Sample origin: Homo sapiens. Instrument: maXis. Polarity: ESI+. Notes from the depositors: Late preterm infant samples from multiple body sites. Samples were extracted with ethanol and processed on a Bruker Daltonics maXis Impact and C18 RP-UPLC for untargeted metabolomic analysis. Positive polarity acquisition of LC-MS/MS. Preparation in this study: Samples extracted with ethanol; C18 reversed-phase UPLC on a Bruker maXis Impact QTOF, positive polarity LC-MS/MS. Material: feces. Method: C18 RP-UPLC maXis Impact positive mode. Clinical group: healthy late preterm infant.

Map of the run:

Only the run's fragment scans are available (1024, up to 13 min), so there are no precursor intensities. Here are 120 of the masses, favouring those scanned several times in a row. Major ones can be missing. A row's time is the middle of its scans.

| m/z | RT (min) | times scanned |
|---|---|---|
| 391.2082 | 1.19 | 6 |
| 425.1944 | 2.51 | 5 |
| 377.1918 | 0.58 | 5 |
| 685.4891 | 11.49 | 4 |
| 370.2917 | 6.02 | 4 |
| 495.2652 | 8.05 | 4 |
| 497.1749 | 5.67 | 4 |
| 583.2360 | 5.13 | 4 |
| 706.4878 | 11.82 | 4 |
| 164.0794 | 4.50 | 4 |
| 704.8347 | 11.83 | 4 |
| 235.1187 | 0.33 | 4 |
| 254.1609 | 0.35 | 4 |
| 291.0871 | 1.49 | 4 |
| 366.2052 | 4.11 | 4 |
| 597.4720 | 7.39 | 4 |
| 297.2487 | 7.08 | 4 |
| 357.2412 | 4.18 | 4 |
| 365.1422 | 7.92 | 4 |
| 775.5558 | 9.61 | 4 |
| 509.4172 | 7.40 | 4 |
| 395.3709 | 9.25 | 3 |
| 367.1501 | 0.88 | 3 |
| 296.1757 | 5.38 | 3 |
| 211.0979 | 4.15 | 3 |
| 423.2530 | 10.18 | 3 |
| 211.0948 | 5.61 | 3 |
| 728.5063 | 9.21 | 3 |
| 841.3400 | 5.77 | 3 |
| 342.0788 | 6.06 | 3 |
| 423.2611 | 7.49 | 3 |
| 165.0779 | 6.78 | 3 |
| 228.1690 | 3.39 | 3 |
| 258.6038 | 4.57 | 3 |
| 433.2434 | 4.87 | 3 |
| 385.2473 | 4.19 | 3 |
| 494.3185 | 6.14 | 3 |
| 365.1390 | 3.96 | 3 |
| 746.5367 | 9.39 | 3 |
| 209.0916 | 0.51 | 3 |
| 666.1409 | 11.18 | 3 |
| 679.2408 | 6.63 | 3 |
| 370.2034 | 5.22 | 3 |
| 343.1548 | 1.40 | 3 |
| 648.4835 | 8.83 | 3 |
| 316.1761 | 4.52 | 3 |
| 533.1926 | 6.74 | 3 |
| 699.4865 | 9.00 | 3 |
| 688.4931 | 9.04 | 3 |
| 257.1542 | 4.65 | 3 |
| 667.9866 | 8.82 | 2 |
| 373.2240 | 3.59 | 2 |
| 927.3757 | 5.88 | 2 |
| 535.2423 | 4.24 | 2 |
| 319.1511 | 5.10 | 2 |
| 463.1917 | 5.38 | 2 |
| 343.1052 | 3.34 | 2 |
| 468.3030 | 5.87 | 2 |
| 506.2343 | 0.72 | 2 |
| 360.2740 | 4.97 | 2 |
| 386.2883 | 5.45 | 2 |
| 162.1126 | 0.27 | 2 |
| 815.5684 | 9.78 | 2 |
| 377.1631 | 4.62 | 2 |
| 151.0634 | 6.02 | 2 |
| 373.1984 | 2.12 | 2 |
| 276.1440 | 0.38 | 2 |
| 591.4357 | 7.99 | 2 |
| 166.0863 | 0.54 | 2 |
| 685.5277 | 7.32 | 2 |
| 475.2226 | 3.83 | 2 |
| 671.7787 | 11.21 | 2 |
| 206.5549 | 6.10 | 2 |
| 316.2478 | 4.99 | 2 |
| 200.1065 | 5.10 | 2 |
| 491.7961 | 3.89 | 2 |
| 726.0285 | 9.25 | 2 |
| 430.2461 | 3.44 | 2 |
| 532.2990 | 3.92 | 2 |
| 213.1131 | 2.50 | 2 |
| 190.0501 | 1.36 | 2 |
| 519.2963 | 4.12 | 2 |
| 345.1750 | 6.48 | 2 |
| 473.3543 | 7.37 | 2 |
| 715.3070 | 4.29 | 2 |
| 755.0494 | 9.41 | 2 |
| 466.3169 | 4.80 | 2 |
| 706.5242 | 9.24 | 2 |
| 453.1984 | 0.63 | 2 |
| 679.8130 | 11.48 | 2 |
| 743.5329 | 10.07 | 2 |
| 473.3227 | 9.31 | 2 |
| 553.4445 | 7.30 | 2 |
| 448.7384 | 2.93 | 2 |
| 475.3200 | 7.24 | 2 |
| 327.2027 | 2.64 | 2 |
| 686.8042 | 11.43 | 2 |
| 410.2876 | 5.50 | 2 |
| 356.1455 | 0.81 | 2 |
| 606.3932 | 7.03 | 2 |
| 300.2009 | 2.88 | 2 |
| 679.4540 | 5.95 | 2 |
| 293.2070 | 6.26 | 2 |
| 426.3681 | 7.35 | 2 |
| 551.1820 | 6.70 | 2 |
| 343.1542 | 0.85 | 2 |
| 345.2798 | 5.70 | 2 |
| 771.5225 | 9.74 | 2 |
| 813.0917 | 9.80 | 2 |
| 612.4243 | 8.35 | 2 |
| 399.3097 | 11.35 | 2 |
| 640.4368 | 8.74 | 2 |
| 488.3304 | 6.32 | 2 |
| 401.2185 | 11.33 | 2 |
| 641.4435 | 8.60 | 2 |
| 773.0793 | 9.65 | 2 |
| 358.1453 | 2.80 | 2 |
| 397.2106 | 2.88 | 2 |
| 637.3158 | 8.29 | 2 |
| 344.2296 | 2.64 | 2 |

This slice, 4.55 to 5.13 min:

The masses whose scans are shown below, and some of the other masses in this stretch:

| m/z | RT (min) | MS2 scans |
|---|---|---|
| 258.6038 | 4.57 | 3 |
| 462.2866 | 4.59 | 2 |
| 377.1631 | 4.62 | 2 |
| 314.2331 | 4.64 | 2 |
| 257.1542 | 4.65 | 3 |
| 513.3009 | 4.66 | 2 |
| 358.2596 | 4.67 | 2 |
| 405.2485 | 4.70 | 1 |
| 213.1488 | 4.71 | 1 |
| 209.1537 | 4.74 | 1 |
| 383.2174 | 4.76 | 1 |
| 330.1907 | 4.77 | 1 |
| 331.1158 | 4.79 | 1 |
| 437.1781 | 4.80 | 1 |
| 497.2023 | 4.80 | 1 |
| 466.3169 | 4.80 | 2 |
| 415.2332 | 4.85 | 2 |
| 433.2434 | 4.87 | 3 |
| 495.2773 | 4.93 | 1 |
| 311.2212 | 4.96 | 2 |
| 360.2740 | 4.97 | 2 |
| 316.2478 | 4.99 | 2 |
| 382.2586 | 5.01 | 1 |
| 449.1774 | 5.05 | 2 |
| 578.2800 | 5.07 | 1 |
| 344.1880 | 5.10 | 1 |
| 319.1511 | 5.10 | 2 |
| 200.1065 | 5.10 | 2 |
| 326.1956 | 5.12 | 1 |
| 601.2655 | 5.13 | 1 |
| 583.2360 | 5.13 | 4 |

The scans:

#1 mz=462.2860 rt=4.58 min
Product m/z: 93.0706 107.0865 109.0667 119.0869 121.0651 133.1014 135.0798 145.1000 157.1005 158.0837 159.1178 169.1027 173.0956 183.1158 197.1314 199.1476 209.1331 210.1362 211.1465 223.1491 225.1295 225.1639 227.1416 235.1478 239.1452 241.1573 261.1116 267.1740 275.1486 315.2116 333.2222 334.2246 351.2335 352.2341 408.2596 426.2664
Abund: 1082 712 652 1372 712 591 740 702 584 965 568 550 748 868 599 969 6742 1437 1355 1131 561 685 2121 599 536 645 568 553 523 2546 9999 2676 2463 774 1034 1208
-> Ion C26H40NO6+, likely [M+H]+ of C26H39NO6; structure open. Confidence 0.84. Likely class: Steroids and steroid derivatives.
Candidates for C26H39NO6 [M+H]+, with the chance of each:
10% CC(CCC(=O)NCC(=O)O)C1CCC2C3C(O)CC4CC(=O)C=CC4(C)C3CC(O)C12C (in silico)
90% something else
Peak assignments:
m/z 426.2664 C26H36NO4+
m/z 408.2596 C26H34NO3+
m/z 351.2335 C24H31O2+
m/z 333.2222 C24H29O+
m/z 315.2116 C24H27+
m/z 275.1486 C13H23O6+
m/z 267.1740 C19H23O+
m/z 261.1116 C15H17O4+
m/z 241.1573 C17H21O+
m/z 239.1452 C17H19O+
m/z 235.1478 C18H19+
m/z 227.1416 C16H19O+
m/z 225.1639 C17H21+
m/z 225.1295 C16H17O+
m/z 223.1491 C17H19+
m/z 211.1465 C16H19+
m/z 209.1331 C16H17+
m/z 199.1476 C15H19+
m/z 197.1314 C15H17+
m/z 183.1158 C14H15+
m/z 173.0956 C12H13O+
m/z 169.1027 C13H13+
m/z 159.1178 C12H15+
m/z 158.0837 C7H12NO3+
m/z 157.1005 C12H13+
m/z 145.1000 C11H13+
m/z 135.0798 C9H11O+
m/z 133.1014 C10H13+
m/z 121.0651 C8H9O+
m/z 119.0869 C9H11+
m/z 109.0667 C7H9O+
m/z 107.0865 C8H11+
m/z 93.0706 C7H9+

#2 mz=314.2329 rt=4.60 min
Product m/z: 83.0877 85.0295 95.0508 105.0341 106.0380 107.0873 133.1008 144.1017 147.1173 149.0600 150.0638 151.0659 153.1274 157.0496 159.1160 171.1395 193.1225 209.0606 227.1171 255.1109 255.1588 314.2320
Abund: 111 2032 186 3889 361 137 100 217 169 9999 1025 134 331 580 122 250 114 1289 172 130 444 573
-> The ion is C17H32NO4+. This scan alone may not settle the call. Confidence 0.90.
Peak assignments:
m/z 314.2320 C17H32NO4+ precursor
m/z 255.1588 C14H23O4+
m/z 157.0496 C7H9O4+
m/z 149.0600 C9H9O2+
m/z 105.0341 C7H5O+
m/z 85.0295 C4H5O2+

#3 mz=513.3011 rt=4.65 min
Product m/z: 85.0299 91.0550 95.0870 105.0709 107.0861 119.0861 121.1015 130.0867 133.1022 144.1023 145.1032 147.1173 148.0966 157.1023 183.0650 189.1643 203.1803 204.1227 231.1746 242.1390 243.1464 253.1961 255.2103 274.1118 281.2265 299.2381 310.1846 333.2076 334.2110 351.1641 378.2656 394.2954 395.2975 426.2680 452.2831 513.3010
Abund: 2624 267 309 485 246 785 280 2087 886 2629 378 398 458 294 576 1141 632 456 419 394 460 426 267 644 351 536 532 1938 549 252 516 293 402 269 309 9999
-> Tentative composition C26H45N2O6S+. Confidence 0.56.
Candidates for C26H44N2O6S [M+H]+, with the chance of each:
15% CCCCCCCC=CC=CC=CC(CC(=O)OC(CC(=O)[O-])C[N+](C)(C)C)SCC(N)C(=O)O (in silico)
85% something else
Peak assignments:
m/z 513.3010 C26H45N2O6S+ precursor
m/z 452.2831 C25H42NO4S+
m/z 351.1641 C19H27O4S+
m/z 310.1846 C17H28NO2S+
m/z 274.1118 C12H20NO4S+
m/z 253.1961 C19H25+
m/z 242.1390 C12H20NO4+
m/z 231.1746 C16H23O+
m/z 204.1227 C9H18NO4+
m/z 203.1803 C15H23+
m/z 189.1643 C14H21+
m/z 183.0650 C9H11O4+
m/z 157.1023 C12H13+
m/z 148.0966 C6H14NO3+
m/z 147.1173 C11H15+
m/z 144.1023 C7H14NO2+
m/z 133.1022 C10H13+
m/z 130.0867 C6H12NO2+
m/z 121.1015 C9H13+
m/z 119.0861 C9H11+
m/z 107.0861 C8H11+
m/z 105.0709 C8H9+
m/z 95.0870 C7H11+
m/z 91.0550 C7H7+
m/z 85.0299 C4H5O2+

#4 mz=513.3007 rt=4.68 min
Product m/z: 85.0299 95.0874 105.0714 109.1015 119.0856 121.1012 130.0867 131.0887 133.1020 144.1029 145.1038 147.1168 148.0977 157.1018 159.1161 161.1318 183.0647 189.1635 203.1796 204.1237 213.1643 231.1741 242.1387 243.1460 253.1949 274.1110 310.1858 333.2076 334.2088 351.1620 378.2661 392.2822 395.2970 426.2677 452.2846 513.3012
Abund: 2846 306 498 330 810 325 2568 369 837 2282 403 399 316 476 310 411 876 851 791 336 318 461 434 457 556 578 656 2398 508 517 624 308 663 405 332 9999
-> Tentative composition C26H45N2O6S+. Confidence 0.56.
Candidates for C26H44N2O6S [M+H]+, with the chance of each:
15% CCCCCCCC=CC=CC=CC(CC(=O)OC(CC(=O)[O-])C[N+](C)(C)C)SCC(N)C(=O)O (in silico)
85% something else
Peak assignments:
m/z 513.3012 C26H45N2O6S+ precursor
m/z 452.2846 C25H42NO4S+
m/z 310.1858 C17H28NO2S+
m/z 242.1387 C12H20NO4+
m/z 231.1741 C16H23O+
m/z 213.1643 C16H21+
m/z 204.1237 C9H18NO4+
m/z 203.1796 C15H23+
m/z 189.1635 C14H21+
m/z 183.0647 C9H11O4+
m/z 161.1318 C12H17+
m/z 159.1161 C12H15+
m/z 157.1018 C12H13+
m/z 148.0977 C6H14NO3+
m/z 147.1168 C11H15+
m/z 144.1029 C7H14NO2+
m/z 133.1020 C10H13+
m/z 130.0867 C6H12NO2+
m/z 121.1012 C9H13+
m/z 119.0856 C9H11+
m/z 109.1015 C8H13+
m/z 105.0714 C8H9+
m/z 95.0874 C7H11+
m/z 85.0299 C4H5O2+

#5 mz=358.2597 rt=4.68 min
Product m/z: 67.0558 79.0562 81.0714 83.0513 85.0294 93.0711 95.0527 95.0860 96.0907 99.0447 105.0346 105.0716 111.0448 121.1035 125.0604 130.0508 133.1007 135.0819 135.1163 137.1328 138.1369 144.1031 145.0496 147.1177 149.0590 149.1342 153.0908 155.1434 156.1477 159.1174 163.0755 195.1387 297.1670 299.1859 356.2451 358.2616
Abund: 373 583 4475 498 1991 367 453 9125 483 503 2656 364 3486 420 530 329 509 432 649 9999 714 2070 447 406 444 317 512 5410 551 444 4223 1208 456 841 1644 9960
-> Ion C19H36NO5+, likely [M+H]+ of C19H35NO5; structure open. Confidence 0.76.
Peak assignments:
m/z 358.2616 C19H36NO5+ precursor
m/z 299.1859 C16H27O5+
m/z 195.1387 C12H19O2+
m/z 163.0755 C10H11O2+
m/z 159.1174 C12H15+
m/z 155.1434 C10H19O+
m/z 153.0908 C9H13O2+
m/z 149.0590 C9H9O2+
m/z 147.1177 C11H15+
m/z 145.0496 C6H9O4+
m/z 144.1031 C7H14NO2+
m/z 137.1328 C10H17+
m/z 135.1163 C10H15+
m/z 135.0819 C9H11O+
m/z 133.1007 C10H13+
m/z 125.0604 C7H9O2+
m/z 121.1035 C9H13+
m/z 111.0448 C6H7O2+
m/z 105.0346 C7H5O+
m/z 99.0447 C5H7O2+
m/z 95.0860 C7H11+
m/z 85.0294 C4H5O2+
m/z 83.0513 C5H7O+
m/z 81.0714 C6H9+
m/z 79.0562 C6H7+

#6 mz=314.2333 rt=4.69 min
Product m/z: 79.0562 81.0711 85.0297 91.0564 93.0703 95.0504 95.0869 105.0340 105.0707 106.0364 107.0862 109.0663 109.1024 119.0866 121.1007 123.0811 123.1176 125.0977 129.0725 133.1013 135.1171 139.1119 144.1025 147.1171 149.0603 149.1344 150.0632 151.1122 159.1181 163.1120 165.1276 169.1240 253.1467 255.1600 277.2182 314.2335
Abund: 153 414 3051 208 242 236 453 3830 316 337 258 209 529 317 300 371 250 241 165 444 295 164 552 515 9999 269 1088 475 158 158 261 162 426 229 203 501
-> Tentative composition C17H32NO4+. This scan alone may not settle the call. Confidence 0.89.
Peak assignments:
m/z 314.2335 C17H32NO4+ precursor
m/z 151.1122 C10H15O+
m/z 149.0603 C9H9O2+
m/z 147.1171 C11H15+
m/z 144.1025 C7H14NO2+
m/z 133.1013 C10H13+
m/z 109.1024 C8H13+
m/z 105.0340 C7H5O+
m/z 95.0869 C7H11+
m/z 85.0297 C4H5O2+
m/z 81.0711 C6H9+

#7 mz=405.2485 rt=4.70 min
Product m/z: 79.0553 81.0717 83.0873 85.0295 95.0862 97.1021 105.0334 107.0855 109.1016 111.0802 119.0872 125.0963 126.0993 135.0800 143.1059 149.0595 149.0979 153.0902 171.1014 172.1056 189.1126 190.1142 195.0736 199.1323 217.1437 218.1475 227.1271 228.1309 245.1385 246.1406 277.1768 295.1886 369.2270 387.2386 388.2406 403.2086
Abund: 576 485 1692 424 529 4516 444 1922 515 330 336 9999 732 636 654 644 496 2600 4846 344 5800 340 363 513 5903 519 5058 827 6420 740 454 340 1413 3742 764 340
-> Tentative composition C20H37O8+.
Peak assignments:
m/z 387.2386 C20H35O7+
m/z 369.2270 C20H33O6+
m/z 245.1385 C12H21O5+
m/z 227.1271 C12H19O4+
m/z 217.1437 C11H21O4+
m/z 199.1323 C11H19O3+
m/z 189.1126 C9H17O4+
m/z 171.1014 C9H15O3+
m/z 153.0902 C9H13O2+
m/z 149.0979 C10H13O+
m/z 149.0595 C9H9O2+
m/z 143.1059 C8H15O2+
m/z 135.0800 C9H11O+
m/z 125.0963 C8H13O+
m/z 109.1016 C8H13+
m/z 107.0855 C8H11+
m/z 105.0334 C7H5O+
m/z 97.1021 C7H13+
m/z 95.0862 C7H11+
m/z 85.0295 C4H5O2+
m/z 83.0873 C6H11+
m/z 81.0717 C6H9+
m/z 79.0553 C6H7+

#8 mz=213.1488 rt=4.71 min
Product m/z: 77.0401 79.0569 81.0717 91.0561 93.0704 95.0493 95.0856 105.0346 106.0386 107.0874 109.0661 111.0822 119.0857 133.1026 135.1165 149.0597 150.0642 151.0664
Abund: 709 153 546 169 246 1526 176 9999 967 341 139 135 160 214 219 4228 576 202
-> The ion is C12H21O3+. This scan alone may not settle the call. Confidence 0.97.
Peak assignments:
m/z 105.0346 C7H5O+
m/z 95.0493 C6H7O+
m/z 81.0717 C6H9+
m/z 77.0401 C6H5+

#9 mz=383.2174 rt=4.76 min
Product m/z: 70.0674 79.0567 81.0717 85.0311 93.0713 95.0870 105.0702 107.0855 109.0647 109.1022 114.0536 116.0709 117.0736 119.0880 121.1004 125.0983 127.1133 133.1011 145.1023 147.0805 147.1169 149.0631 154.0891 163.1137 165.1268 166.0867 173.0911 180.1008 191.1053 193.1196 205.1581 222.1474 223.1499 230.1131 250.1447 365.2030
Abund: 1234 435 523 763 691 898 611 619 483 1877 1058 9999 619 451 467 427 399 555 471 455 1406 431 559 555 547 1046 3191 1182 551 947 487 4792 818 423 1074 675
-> Ion C19H31N2O6+, likely [M+H]+ of C19H30N2O6; structure open. Confidence 0.88.
Peak assignments:
m/z 250.1447 C14H20NO3+
m/z 205.1581 C14H21O+
m/z 193.1196 C7H17N2O4+
m/z 180.1008 C10H14NO2+
m/z 173.0911 C7H13N2O3+
m/z 166.0867 C9H12NO2+
m/z 165.1268 C11H17O+
m/z 163.1137 C11H15O+
m/z 147.1169 C11H15+
m/z 147.0805 C10H11O+
m/z 145.1023 C11H13+
m/z 133.1011 C10H13+
m/z 125.0983 C8H13O+
m/z 121.1004 C9H13+
m/z 116.0709 C5H10NO2+
m/z 114.0536 C5H8NO2+
m/z 109.1022 C8H13+
m/z 109.0647 C7H9O+
m/z 107.0855 C8H11+
m/z 105.0702 C8H9+
m/z 95.0870 C7H11+
m/z 93.0713 C7H9+
m/z 81.0717 C6H9+

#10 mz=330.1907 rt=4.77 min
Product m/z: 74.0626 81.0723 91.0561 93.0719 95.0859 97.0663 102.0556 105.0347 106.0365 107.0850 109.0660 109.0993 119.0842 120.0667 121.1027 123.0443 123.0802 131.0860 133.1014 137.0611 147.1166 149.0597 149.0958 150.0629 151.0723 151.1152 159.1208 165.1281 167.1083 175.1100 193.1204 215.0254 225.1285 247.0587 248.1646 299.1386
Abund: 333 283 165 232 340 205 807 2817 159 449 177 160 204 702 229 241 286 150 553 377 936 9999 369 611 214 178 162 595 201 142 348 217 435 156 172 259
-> [M+NH4]+ of C16H24O6; best candidate, uncertain: 2-[2-[2-(2-methoxyethoxy)ethoxy]ethoxy]ethyl benzoate, COCCOCCOCCOCCOC(=O)c1ccccc1. Confidence 0.60.
Candidates for C16H24O6 [M+NH4]+, with the chance of each:
60% 2-[2-[2-(2-methoxyethoxy)ethoxy]ethoxy]ethyl benzoate, COCCOCCOCCOCCOC(=O)c1ccccc1
40% something else
Peak assignments:
m/z 165.1281 C11H17O+
m/z 149.0597 C9H9O2+
m/z 147.1166 C11H15+
m/z 133.1014 C10H13+
m/z 107.0850 C8H11+
m/z 105.0347 C7H5O+

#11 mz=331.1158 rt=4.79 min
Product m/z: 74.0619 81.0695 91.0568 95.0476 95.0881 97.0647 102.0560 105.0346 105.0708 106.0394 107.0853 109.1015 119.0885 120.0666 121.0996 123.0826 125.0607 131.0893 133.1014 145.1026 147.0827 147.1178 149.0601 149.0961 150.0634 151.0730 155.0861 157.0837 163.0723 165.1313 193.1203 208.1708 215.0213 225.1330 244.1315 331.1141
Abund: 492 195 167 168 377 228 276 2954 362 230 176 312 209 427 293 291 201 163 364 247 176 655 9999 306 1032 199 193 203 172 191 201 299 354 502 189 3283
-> Ion C16H20NaO6+, likely [M+Na]+ of C16H20O6; structure open. Confidence 0.80.
Candidates for C16H20O6 [M+Na]+, with the chance of each:
9% 2-[2-(2-prop-2-enoyloxyethoxy)ethoxy]ethyl benzoate, C=CC(=O)OCCOCCOCCOC(=O)c1ccccc1
8% CCOC(=O)CC1(C2(c3ccccc3)OCCO2)OCCO1
83% something else
Peak assignments:
m/z 331.1141 C16H20NaO6+ precursor
m/z 149.0601 C9H9O2+
m/z 147.1178 C11H15+
m/z 105.0346 C7H5O+

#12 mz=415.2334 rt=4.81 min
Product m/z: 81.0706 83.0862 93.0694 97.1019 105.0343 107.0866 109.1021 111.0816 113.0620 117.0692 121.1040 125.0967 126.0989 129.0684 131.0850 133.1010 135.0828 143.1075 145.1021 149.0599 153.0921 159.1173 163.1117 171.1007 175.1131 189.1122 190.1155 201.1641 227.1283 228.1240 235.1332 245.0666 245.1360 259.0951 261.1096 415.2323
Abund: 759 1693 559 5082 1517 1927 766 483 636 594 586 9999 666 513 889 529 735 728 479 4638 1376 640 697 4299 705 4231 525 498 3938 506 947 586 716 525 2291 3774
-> Tentative composition C21H35O8+. Confidence 0.67.
Peak assignments:
m/z 415.2323 C21H35O8+ precursor
m/z 245.0666 C10H13O7+
m/z 235.1332 C14H19O3+
m/z 227.1283 C12H19O4+
m/z 201.1641 C15H21+
m/z 189.1122 C9H17O4+
m/z 175.1131 C12H15O+
m/z 171.1007 C9H15O3+
m/z 163.1117 C11H15O+
m/z 159.1173 C12H15+
m/z 153.0921 C9H13O2+
m/z 149.0599 C9H9O2+
m/z 145.1021 C11H13+
m/z 143.1075 C8H15O2+
m/z 135.0828 C9H11O+
m/z 133.1010 C10H13+
m/z 131.0850 C10H11+
m/z 125.0967 C8H13O+
m/z 117.0692 C9H9+
m/z 113.0620 C6H9O2+
m/z 111.0816 C7H11O+
m/z 109.1021 C8H13+
m/z 107.0866 C8H11+
m/z 105.0343 C7H5O+
m/z 97.1019 C7H13+
m/z 93.0694 C7H9+
m/z 83.0862 C6H11+
m/z 81.0706 C6H9+

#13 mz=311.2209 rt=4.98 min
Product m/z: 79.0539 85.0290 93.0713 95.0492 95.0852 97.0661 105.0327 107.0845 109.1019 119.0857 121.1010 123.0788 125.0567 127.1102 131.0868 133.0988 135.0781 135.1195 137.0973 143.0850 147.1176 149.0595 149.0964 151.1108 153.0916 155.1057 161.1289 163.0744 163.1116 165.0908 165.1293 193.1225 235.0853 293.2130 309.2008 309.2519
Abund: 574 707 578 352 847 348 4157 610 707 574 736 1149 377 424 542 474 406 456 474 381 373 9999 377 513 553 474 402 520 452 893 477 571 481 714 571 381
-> Tentative composition C18H31O4+. Confidence 0.82.
Peak assignments:
m/z 293.2130 C18H29O3+
m/z 193.1225 C12H17O2+
m/z 165.1293 C11H17O+
m/z 165.0908 C10H13O2+
m/z 163.1116 C11H15O+
m/z 163.0744 C10H11O2+
m/z 155.1057 C9H15O2+
m/z 153.0916 C9H13O2+
m/z 151.1108 C10H15O+
m/z 149.0595 C9H9O2+
m/z 137.0973 C9H13O+
m/z 131.0868 C10H11+
m/z 121.1010 C9H13+
m/z 119.0857 C9H11+
m/z 109.1019 C8H13+
m/z 107.0845 C8H11+
m/z 105.0327 C7H5O+
m/z 95.0852 C7H11+
m/z 93.0713 C7H9+
m/z 85.0290 C4H5O2+
m/z 79.0539 C6H7+

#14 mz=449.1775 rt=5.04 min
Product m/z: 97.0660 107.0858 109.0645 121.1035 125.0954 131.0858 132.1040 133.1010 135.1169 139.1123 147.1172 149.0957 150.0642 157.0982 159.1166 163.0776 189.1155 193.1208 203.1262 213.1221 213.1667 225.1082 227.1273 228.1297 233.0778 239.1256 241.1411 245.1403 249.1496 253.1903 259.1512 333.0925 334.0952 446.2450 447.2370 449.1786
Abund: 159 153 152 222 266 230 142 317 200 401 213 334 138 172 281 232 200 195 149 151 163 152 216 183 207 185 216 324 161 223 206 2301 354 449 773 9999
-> Tentative composition C21H30NaO9+. This scan alone may not settle the call. Confidence 0.80.
Peak assignments:
m/z 449.1786 C21H30NaO9+ precursor
m/z 333.0925 C15H18NaO7+
m/z 245.1403 C12H21O5+
m/z 241.1411 C11H22NaO4+
m/z 239.1256 C11H20NaO4+
m/z 233.0778 C11H14NaO4+
m/z 225.1082 C10H18NaO4+
m/z 213.1667 C16H21+
m/z 203.1262 C10H19O4+
m/z 163.0776 C10H11O2+
m/z 147.1172 C11H15+
m/z 139.1123 C9H15O+
m/z 131.0858 C10H11+
m/z 121.1035 C9H13+
m/z 107.0858 C8H11+
m/z 97.0660 C6H9O+

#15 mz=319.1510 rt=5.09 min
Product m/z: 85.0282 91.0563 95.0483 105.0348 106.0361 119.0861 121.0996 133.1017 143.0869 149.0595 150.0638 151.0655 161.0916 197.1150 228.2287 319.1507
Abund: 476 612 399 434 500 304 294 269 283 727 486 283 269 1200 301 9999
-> Ion C16H24NaO5+, likely [M+Na]+ of C16H24O5; structure open. Confidence 0.88. Likely class: Benzene and substituted derivatives. This scan alone may not settle the call.
Candidates for C16H24O5 [M+Na]+, with the chance of each:
11% 2-[2-(2-propoxyethoxy)ethoxy]ethyl benzoate, CCCOCCOCCOCCOC(=O)c1ccccc1 (in silico)
10% 2-[2-(2-propan-2-yloxyethoxy)ethoxy]ethyl benzoate, CC(C)OCCOCCOCCOC(=O)c1ccccc1
79% something else
Peak assignments:
m/z 319.1507 C16H24NaO5+ precursor
m/z 197.1150 C9H18NaO3+
m/z 143.0869 C11H11+
m/z 133.1017 C10H13+
m/z 119.0861 C9H11+
m/z 105.0348 C7H5O+
m/z 91.0563 C7H7+

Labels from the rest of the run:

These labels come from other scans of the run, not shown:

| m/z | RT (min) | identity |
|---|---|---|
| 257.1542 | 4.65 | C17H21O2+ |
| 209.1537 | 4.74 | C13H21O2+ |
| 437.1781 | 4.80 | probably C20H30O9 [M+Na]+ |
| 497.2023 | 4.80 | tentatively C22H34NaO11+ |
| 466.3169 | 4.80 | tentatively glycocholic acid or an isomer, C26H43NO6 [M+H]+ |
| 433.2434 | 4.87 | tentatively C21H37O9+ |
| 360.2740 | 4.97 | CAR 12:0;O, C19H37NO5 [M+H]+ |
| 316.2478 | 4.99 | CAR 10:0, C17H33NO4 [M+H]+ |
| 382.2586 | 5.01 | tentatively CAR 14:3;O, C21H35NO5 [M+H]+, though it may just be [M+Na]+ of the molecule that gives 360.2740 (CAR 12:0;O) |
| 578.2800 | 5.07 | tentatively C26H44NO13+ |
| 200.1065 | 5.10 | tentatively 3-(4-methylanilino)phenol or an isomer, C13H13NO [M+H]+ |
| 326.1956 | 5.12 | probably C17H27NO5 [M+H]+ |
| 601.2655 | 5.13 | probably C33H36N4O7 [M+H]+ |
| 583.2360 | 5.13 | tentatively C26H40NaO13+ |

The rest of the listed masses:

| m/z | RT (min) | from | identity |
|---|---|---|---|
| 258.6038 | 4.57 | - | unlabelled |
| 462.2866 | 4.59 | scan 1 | probably C26H39NO6 [M+H]+ |
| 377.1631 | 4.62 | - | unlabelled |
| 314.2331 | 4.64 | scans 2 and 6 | probably C17H32NO4+ |
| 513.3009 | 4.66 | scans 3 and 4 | tentatively C26H45N2O6S+ |
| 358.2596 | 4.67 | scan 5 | probably C19H35NO5 [M+H]+ |
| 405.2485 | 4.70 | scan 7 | tentatively C20H37O8+ |
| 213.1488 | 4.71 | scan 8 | probably C12H21O3+ |
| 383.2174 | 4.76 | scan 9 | probably C19H30N2O6 [M+H]+ |
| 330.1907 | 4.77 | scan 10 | tentatively 2-[2-[2-(2-methoxyethoxy)ethoxy]ethoxy]ethyl benzoate, C16H24O6 [M+NH4]+, usually a lab contaminant |
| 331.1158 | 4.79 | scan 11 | probably C16H20O6 [M+Na]+ |
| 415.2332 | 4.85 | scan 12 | tentatively C21H35O8+ |
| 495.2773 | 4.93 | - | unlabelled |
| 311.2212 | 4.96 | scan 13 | tentatively C18H31O4+ |
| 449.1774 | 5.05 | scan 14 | tentatively C21H30NaO9+ |
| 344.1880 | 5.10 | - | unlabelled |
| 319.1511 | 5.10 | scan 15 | probably C16H24O5 [M+Na]+ |